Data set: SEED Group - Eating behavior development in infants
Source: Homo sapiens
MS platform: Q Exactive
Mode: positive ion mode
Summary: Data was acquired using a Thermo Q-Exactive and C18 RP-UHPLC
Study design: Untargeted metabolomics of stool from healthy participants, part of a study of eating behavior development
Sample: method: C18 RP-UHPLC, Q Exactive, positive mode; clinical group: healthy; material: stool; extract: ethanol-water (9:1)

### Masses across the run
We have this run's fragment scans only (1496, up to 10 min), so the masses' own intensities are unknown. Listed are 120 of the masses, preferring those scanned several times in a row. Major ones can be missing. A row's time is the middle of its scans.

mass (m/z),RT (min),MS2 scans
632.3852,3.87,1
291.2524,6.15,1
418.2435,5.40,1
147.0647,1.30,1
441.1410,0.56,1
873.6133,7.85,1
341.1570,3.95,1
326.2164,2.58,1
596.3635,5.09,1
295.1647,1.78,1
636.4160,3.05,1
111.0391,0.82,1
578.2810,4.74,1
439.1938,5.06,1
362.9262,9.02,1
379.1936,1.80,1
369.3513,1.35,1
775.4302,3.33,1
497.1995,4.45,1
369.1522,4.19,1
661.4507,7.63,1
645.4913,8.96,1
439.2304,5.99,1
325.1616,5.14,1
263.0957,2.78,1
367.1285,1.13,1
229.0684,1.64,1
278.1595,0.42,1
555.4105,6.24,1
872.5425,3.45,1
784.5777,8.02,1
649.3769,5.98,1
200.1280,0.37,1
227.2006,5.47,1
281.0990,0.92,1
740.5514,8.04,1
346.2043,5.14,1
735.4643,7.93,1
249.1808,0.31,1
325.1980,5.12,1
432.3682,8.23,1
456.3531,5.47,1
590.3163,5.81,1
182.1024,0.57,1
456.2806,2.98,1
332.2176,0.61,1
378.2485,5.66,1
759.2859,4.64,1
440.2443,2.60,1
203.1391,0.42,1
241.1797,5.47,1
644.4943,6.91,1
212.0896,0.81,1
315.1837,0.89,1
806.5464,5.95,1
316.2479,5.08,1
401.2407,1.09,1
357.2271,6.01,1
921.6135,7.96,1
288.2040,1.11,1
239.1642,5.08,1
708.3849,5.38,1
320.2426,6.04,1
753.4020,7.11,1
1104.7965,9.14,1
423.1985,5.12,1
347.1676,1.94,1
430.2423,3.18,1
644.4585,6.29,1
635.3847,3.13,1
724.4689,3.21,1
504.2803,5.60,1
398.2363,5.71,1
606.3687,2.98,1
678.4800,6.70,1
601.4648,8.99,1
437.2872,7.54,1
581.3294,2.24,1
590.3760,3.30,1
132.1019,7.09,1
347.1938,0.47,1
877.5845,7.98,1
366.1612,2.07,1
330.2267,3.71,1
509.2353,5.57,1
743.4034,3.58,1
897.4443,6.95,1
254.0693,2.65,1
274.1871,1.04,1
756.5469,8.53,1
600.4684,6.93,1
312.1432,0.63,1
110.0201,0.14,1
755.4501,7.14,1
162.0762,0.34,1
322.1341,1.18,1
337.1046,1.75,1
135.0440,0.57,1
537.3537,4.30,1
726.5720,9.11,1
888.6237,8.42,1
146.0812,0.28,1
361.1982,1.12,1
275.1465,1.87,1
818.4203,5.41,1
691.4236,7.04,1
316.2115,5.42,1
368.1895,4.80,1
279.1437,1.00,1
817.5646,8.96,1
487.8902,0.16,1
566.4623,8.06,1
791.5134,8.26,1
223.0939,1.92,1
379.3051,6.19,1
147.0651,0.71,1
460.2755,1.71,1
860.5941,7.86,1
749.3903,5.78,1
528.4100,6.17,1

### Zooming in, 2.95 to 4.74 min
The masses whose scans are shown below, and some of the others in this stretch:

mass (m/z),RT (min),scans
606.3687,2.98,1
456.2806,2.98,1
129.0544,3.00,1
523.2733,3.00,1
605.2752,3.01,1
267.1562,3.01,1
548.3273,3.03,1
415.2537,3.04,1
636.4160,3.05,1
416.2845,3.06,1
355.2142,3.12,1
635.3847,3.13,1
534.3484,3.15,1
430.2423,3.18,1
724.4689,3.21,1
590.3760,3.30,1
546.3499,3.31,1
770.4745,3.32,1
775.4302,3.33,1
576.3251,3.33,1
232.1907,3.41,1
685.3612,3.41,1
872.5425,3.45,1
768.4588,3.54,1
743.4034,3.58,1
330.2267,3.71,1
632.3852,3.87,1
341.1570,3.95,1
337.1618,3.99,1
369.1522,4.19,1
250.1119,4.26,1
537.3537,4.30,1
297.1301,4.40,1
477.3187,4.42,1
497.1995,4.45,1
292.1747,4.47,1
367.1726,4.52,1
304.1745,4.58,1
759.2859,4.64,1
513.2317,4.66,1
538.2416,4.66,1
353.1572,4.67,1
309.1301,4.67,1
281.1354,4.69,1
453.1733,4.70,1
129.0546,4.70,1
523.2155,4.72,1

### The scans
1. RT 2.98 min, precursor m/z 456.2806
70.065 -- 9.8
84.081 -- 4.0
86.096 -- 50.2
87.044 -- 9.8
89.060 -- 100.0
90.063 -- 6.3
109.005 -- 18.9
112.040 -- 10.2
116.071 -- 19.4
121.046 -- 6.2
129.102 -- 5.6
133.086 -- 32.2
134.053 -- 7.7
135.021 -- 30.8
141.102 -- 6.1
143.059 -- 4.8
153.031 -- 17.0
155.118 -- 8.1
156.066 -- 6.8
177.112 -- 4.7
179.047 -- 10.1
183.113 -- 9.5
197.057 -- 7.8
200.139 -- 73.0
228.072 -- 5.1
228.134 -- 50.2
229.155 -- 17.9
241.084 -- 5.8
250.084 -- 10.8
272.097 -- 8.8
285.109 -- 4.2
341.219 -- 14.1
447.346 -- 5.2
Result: Best ion formula, uncertain: C20H42NO10+. This ion alone may not settle the call. (p = 0.72).
Peak assignments: 70.065 = C4H8N+; 84.081 = C5H10N+; 86.096 = C5H12N+; 87.044 = C4H7O2+; 89.060 = C4H9O2+; 112.040 = C5H6NO2+; 116.071 = C5H10NO2+; 156.066 = C7H10NO3+; 177.112 = C8H17O4+; 228.072 = C6H14NO8+; 250.084 = C13H14O5+•; 272.097 = C8H18NO9+ (loss of C12H24O); 341.219 = C18H31NO5+•

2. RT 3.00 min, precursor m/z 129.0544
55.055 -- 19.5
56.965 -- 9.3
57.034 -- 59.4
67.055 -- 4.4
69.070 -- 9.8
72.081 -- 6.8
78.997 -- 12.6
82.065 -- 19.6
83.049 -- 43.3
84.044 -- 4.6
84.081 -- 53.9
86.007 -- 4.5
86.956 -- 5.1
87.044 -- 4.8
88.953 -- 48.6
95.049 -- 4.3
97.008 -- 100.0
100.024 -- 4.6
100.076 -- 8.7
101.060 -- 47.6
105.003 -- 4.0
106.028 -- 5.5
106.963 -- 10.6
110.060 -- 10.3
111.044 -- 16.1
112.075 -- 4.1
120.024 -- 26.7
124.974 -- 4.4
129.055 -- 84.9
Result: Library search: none. No formula scored well. Neutral losses: H2O to 111.044, CO to 101.060, CH2O2 to 83.049, C2H2O3 to 55.055. By mass alone: 111.044 C6H7O2+, 101.060 C5H9O2+, 83.049 C5H7O+, 69.070 C5H9+, 57.034 C3H5O+, 55.055 C4H7+.

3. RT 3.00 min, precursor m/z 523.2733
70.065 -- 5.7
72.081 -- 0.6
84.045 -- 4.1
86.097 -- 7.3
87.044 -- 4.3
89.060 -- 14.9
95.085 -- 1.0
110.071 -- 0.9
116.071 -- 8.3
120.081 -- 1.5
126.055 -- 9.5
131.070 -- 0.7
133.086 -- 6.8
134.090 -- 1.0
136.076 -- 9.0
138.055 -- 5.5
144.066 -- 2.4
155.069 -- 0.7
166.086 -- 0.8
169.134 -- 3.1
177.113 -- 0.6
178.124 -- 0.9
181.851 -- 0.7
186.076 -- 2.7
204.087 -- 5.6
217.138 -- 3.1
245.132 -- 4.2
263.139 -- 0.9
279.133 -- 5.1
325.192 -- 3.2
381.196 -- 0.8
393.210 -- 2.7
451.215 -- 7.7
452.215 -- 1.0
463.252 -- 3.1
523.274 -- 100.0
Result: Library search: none. No formula scored well. Neutral losses: C2H4O2 to 463.252. By mass alone: 169.134 C9H17N2O+, 144.066 C6H10NO3+, 136.076 C8H10NO+, 126.055 C6H8NO2+, 120.081 C8H10N+, 116.071 C5H10NO2+, 110.071 C5H8N3+, 95.085 C7H11+, 89.060 C4H9O2+, 87.044 C4H7O2+, 86.097 C5H12N+, 84.045 C4H6NO+, 70.065 C4H8N+. Possible markers: 136.076 (tyrosine immonium), 89.060 (polyethylene glycol unit), 86.097 (leucine or isoleucine immonium).

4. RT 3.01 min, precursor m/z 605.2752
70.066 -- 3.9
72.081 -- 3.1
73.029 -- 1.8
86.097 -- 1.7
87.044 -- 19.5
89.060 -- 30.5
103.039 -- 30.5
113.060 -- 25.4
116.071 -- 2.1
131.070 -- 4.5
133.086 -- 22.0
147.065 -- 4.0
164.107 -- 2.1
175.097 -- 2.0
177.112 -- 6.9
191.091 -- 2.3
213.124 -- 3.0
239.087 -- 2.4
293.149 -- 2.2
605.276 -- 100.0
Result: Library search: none. Formula candidates: C23H45N2O16+ 0.47. By mass alone: 164.107 C10H14NO+, 131.070 C6H11O3+, 116.071 C5H10NO2+, 113.060 C6H9O2+, 103.039 C4H7O3+, 89.060 C4H9O2+, 87.044 C4H7O2+, 86.097 C5H12N+, 73.029 C3H5O2+, 72.081 C4H10N+, 70.066 C4H8N+. Possible markers: 89.060 (polyethylene glycol unit).

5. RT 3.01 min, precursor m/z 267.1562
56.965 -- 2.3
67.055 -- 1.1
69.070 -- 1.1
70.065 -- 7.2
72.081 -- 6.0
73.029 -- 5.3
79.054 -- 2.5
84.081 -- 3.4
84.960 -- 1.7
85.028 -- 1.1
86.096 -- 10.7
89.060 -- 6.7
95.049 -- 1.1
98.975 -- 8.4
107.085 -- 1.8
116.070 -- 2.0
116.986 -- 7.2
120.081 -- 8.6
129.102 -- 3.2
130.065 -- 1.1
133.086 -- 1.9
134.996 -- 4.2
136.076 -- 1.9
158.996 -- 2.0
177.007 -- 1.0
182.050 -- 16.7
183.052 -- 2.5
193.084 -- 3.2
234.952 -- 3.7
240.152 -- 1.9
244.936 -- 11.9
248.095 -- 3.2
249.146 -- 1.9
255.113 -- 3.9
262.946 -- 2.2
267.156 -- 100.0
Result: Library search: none. No formula scored well. Neutral losses: H2O to 249.146. By mass alone: 130.065 C9H8N+, 129.102 C6H13N2O+, 120.081 C8H10N+, 116.070 C5H10NO2+, 89.060 C4H9O2+, 86.096 C5H12N+, 85.028 C4H5O2+, 84.081 C5H10N+, 73.029 C3H5O2+, 72.081 C4H10N+, 70.065 C4H8N+, 69.070 C5H9+, 67.055 C5H7+. Possible markers: 120.081 (phenylalanine immonium), 89.060 (polyethylene glycol unit), 86.096 (leucine or isoleucine immonium).

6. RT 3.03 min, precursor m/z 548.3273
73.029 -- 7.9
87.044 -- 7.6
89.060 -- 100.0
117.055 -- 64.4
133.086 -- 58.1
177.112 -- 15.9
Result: Likely COC(=O)COCCOCCOCCOCCOCCOCCOCCOCCOCCOCCO (C23H46O13, [M+NH4]+). (p = 0.72). Likely class: Carboxylic acids and derivatives.
Peak assignments: 73.029 = C3H5O2+; 87.044 = C4H7O2+; 89.060 = C4H9O2+ from *CCOCCO; 117.055 = C5H9O3+; 177.112 = C8H17O4+ from *CCOCCOCCOCCO
Chance of each structure for C23H46O13 [M+NH4]+: COC(=O)COCCOCCOCCOCCOCCOCCOCCOCCOCCOCCO (72%); O=C(O)CCOCCOCCOCCOCCOCCOCCOCCOCCOCCOCCO (4%); something else (24%)

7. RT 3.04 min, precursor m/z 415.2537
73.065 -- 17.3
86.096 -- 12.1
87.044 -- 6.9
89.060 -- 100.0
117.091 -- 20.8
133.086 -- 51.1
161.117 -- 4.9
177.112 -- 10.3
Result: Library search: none. No formula scored well. By mass alone: 117.091 C6H13O2+, 89.060 C4H9O2+, 87.044 C4H7O2+, 86.096 C5H12N+, 73.065 C4H9O+. Possible markers: 89.060 (polyethylene glycol unit).

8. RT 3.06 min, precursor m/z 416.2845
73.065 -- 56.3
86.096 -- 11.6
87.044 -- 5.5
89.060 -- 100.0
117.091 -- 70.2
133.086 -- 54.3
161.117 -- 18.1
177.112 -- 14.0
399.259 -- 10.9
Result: Likely 3,6,9,12,15,18,21,24-octaoxahexacosan-1-ol, CCOCCOCCOCCOCCOCCOCCOCCOCCO (C18H38O9, [M+NH4]+). (p = 0.74). Likely class: Organooxygen compounds.
Peak assignments: 73.065 = C4H9O+ from *CCOCC; 87.044 = C4H7O2+; 89.060 = C4H9O2+; 117.091 = C6H13O2+ from *CCOCCOCC; 161.117 = C8H17O3+ from *CCOCCOCCOCC; 177.112 = C8H17O4+; 399.259 = C18H39O9+ (loss of NH3)
Chance of each structure for C18H38O9 [M+NH4]+: 3,6,9,12,15,18,21,24-octaoxahexacosan-1-ol, CCOCCOCCOCCOCCOCCOCCOCCOCCO (74%); something else (26%)

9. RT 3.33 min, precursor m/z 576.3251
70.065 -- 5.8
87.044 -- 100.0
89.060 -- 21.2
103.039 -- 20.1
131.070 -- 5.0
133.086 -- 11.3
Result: Tentatively CC(=O)OCCOCCOCCOCCOCCOCCOCCOCCOCCOCCOCC(=O)O (C24H46O14, [M+NH4]+). (p = 0.52). Likely class: Carboxylic acids and derivatives.
Peak assignments: 87.044 = C4H7O2+; 89.060 = C4H9O2+; 103.039 = C4H7O3+; 131.070 = C6H11O3+
Chance of each structure for C24H46O14 [M+NH4]+: CC(=O)OCCOCCOCCOCCOCCOCCOCCOCCOCCOCCOCC(=O)O (52%); O=CCOCCOCCOCCOCCOCCOCCOCCOCCOCCOCCOCC(=O)O (6%); something else (42%)

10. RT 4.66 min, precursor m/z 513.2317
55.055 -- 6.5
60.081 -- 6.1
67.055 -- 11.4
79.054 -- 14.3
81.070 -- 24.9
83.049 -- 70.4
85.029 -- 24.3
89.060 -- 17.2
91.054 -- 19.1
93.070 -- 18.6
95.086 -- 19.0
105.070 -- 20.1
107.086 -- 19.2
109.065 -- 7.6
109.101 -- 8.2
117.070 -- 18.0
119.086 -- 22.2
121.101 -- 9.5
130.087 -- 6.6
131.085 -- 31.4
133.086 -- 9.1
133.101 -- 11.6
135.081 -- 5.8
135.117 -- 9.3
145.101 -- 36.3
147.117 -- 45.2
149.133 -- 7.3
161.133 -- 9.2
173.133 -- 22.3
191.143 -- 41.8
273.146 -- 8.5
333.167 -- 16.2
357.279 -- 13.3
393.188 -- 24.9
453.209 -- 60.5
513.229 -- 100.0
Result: Likely formula C23H38O11 ([M+Na]+, ion C23H38NaO11+). This ion alone may not settle the call. (p = 0.81).
Peak assignments: 55.055 = C4H7+; 67.055 = C5H7+; 79.054 = C6H7+; 81.070 = C6H9+; 83.049 = C5H7O+; 85.029 = C4H5O2+; 89.060 = C4H9O2+; 91.054 = C7H7+; 93.070 = C7H9+; 95.086 = C7H11+; 105.070 = C8H9+; 107.086 = C8H11+; 109.065 = C7H9O+; 109.101 = C8H13+; 117.070 = C9H9+; 119.086 = C9H11+; 121.101 = C9H13+; 131.085 = C10H11+; 135.081 = C9H11O+; 135.117 = C10H15+; 145.101 = C11H13+; 147.117 = C11H15+; 149.133 = C11H17+; 161.133 = C12H17+; 173.133 = C13H17+; 191.143 = C13H19O+; 273.146 = C15H22NaO3+; 333.167 = C17H26NaO5+ (loss of C6H12O6); 393.188 = C19H30NaO7+ (loss of C4H8O4); 453.209 = C21H34NaO9+ (loss of C2H4O2); 513.229 = C23H38NaO11+ precursor

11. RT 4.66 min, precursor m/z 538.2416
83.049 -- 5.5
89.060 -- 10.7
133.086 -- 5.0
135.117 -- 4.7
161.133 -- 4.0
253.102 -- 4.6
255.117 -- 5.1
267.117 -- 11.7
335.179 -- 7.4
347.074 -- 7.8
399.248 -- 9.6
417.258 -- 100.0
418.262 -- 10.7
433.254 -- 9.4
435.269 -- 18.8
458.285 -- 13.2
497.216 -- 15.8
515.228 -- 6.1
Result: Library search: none. No formula scored well. Neutral losses: SO3 to 458.285. By mass alone: 89.060 C4H9O2+, 83.049 C5H7O+.

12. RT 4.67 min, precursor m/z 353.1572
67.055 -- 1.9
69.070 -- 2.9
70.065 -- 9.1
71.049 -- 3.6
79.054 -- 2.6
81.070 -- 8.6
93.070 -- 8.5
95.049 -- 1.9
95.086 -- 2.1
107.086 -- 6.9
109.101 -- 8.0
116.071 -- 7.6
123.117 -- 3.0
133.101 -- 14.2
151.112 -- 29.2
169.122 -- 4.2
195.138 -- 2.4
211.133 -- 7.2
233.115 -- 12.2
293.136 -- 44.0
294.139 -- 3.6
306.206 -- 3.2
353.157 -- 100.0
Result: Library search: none. No formula scored well. Neutral losses: C2H4O2 to 293.136. By mass alone: 169.122 C10H17O2+, 151.112 C10H15O+, 123.117 C9H15+, 116.071 C5H10NO2+, 109.101 C8H13+, 107.086 C8H11+, 93.070 C7H9+, 81.070 C6H9+, 79.054 C6H7+, 71.049 C4H7O+, 70.065 C4H8N+, 69.070 C5H9+. Possible markers: 70.065 (proline immonium).

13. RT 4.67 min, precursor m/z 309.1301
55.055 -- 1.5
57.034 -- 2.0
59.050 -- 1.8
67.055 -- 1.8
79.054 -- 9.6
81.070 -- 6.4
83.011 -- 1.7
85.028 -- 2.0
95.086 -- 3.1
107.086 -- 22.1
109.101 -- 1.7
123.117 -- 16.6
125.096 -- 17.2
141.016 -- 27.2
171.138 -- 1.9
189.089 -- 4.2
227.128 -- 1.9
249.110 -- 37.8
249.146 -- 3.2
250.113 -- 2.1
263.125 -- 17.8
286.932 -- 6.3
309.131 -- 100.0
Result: Best ion formula, uncertain: C14H22NaO6+. This scan alone may not settle the call. (p = 0.71).
Peak assignments: 55.055 = C4H7+; 57.034 = C3H5O+; 59.050 = C3H7O+; 67.055 = C5H7+; 79.054 = C6H7+; 81.070 = C6H9+; 83.011 = C2H4NaO2+; 85.028 = C4H5O2+; 95.086 = C7H11+; 107.086 = C8H11+; 109.101 = C8H13+; 123.117 = C9H15+ (loss of C5H7NaO6); 125.096 = C8H13O+ (loss of C6H9NaO5); 141.016 = C4H6NaO4+ (loss of C10H16O2); 171.138 = C10H19O2+ (loss of C4H3NaO4); 189.089 = C10H14NaO2+ (loss of C4H8O4); 227.128 = C12H19O4+ (loss of C2H3NaO2); 249.110 = C12H18NaO4+ (loss of C2H4O2); 263.125 = C13H20NaO4+ (loss of CH2O2); 309.131 = C14H22NaO6+ precursor

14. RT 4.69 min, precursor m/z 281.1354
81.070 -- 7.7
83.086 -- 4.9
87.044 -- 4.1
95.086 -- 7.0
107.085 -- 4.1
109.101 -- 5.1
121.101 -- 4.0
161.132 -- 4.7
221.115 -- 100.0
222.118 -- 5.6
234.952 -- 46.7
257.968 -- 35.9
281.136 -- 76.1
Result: Likely metal adduct ion. (p = 0.56)

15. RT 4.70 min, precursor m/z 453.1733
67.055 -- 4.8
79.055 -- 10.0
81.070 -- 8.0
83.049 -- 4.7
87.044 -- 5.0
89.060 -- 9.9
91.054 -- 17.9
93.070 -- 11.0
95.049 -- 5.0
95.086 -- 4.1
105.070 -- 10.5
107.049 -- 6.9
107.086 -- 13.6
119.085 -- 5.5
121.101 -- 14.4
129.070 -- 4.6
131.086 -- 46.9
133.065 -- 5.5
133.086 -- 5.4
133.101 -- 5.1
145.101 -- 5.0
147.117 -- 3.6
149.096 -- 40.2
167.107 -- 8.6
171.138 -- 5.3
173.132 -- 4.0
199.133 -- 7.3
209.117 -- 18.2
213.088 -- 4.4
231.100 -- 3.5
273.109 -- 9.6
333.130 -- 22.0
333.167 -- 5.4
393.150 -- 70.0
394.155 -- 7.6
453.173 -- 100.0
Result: Likely formula C20H30O10 ([M+Na]+, ion C20H30NaO10+). (p = 0.94). Likely class: Carboxylic acids and derivatives.
Peak assignments: 67.055 = C5H7+; 79.055 = C6H7+; 81.070 = C6H9+; 83.049 = C5H7O+; 87.044 = C4H7O2+; 89.060 = C4H9O2+; 91.054 = C7H7+; 93.070 = C7H9+; 95.049 = C6H7O+; 95.086 = C7H11+; 105.070 = C8H9+; 107.049 = C7H7O+; 107.086 = C8H11+; 119.085 = C9H11+; 121.101 = C9H13+; 129.070 = C10H9+; 131.086 = C10H11+; 133.065 = C9H9O+; 145.101 = C11H13+; 147.117 = C11H15+; 149.096 = C10H13O+; 167.107 = C10H15O2+; 171.138 = C10H19O2+; 173.132 = C13H17+; 199.133 = C11H19O3+; 209.117 = C12H17O3+; 213.088 = C12H14NaO2+; 231.100 = C12H16NaO3+; 273.109 = C14H18NaO4+ (loss of C6H12O6); 333.130 = C16H22NaO6+ (loss of C4H8O4); 333.167 = C17H26NaO5+ (loss of C3H4O5); 453.173 = C20H30NaO10+ precursor
Chance of each structure for C20H30O10 [M+Na]+: CC(=O)OC(C)CC(CC(CC1CC(OC(C)=O)CC(=O)O1)OC(C)=O)OC(C)=O (24%); CC(=O)OCC1C(COC(C)=O)C(COC(C)=O)C(COC(C)=O)C1COC(C)=O (8%); something else (68%)

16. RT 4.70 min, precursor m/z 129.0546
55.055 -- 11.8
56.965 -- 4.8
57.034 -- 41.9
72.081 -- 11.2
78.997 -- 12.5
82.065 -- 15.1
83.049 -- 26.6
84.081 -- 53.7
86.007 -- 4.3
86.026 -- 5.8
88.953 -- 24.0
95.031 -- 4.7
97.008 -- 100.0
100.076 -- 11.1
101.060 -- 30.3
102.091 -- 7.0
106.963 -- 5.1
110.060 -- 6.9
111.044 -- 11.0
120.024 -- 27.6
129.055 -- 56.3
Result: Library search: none. No formula scored well. Neutral losses: H2O to 111.044, CO to 101.060, CH2O2 to 83.049, C2H2O3 to 55.055. By mass alone: 111.044 C6H7O2+, 101.060 C5H9O2+, 83.049 C5H7O+, 57.034 C3H5O+, 55.055 C4H7+.

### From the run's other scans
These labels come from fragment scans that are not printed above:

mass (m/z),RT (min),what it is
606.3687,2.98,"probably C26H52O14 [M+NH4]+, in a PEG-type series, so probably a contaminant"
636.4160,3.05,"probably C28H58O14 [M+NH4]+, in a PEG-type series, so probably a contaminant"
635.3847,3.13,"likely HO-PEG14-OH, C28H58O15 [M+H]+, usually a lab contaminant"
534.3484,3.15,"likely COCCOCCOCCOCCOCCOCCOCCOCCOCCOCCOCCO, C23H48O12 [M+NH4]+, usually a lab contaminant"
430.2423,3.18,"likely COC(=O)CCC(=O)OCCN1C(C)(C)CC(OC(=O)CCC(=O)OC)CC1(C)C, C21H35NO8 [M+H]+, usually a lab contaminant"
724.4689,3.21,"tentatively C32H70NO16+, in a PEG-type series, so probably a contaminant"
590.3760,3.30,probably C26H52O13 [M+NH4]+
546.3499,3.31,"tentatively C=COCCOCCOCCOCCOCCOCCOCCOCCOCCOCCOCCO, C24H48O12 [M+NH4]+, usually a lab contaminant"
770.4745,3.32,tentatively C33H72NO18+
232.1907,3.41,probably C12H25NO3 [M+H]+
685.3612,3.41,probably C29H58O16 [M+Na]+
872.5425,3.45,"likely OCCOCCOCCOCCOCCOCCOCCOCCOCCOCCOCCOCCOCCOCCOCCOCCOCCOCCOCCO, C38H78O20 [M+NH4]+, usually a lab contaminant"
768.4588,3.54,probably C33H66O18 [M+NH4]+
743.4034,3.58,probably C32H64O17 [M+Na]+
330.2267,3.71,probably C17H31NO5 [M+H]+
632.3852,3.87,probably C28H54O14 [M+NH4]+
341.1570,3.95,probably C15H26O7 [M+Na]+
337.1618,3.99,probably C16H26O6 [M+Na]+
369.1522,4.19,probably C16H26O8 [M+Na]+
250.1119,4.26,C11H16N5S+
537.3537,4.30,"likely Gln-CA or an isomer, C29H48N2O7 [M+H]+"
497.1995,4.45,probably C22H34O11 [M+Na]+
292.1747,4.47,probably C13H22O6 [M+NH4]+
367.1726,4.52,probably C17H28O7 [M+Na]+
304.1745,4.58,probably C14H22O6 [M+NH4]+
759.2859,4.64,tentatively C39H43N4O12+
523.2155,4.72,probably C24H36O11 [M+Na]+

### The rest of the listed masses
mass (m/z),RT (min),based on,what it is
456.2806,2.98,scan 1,tentatively C20H42NO10+
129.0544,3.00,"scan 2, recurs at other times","unknown (perhaps background, or a peak's tail)"
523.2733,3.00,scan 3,unknown
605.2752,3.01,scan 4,unknown
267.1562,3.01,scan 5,unknown
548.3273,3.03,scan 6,"likely COC(=O)COCCOCCOCCOCCOCCOCCOCCOCCOCCOCCO, C23H46O13 [M+NH4]+, usually a lab contaminant"
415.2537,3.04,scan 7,unknown
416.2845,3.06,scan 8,"likely 3,6,9,12,15,18,21,24-octaoxahexacosan-1-ol, C18H38O9 [M+NH4]+, usually a lab contaminant"
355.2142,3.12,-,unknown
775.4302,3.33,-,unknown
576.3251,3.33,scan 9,"tentatively CC(=O)OCCOCCOCCOCCOCCOCCOCCOCCOCCOCCOCC(=O)O, C24H46O14 [M+NH4]+, usually a lab contaminant"
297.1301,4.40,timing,probably [M+Na]+ of the molecule that gives 292.1747 (C13H22O6)
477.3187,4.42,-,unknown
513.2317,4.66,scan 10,probably C23H38O11 [M+Na]+
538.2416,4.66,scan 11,unknown
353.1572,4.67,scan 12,unknown
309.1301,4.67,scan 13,tentatively C14H22NaO6+
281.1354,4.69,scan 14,probably a metal adduct ion
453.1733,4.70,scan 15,probably C20H30O10 [M+Na]+
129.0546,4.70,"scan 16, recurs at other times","unknown (perhaps background, or a peak's tail)"

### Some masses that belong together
- At 4.47 min, 2 masses probably come from one molecule, C13H22O6: 292.1747 [M+NH4]+ and 297.1301 [M+Na]+.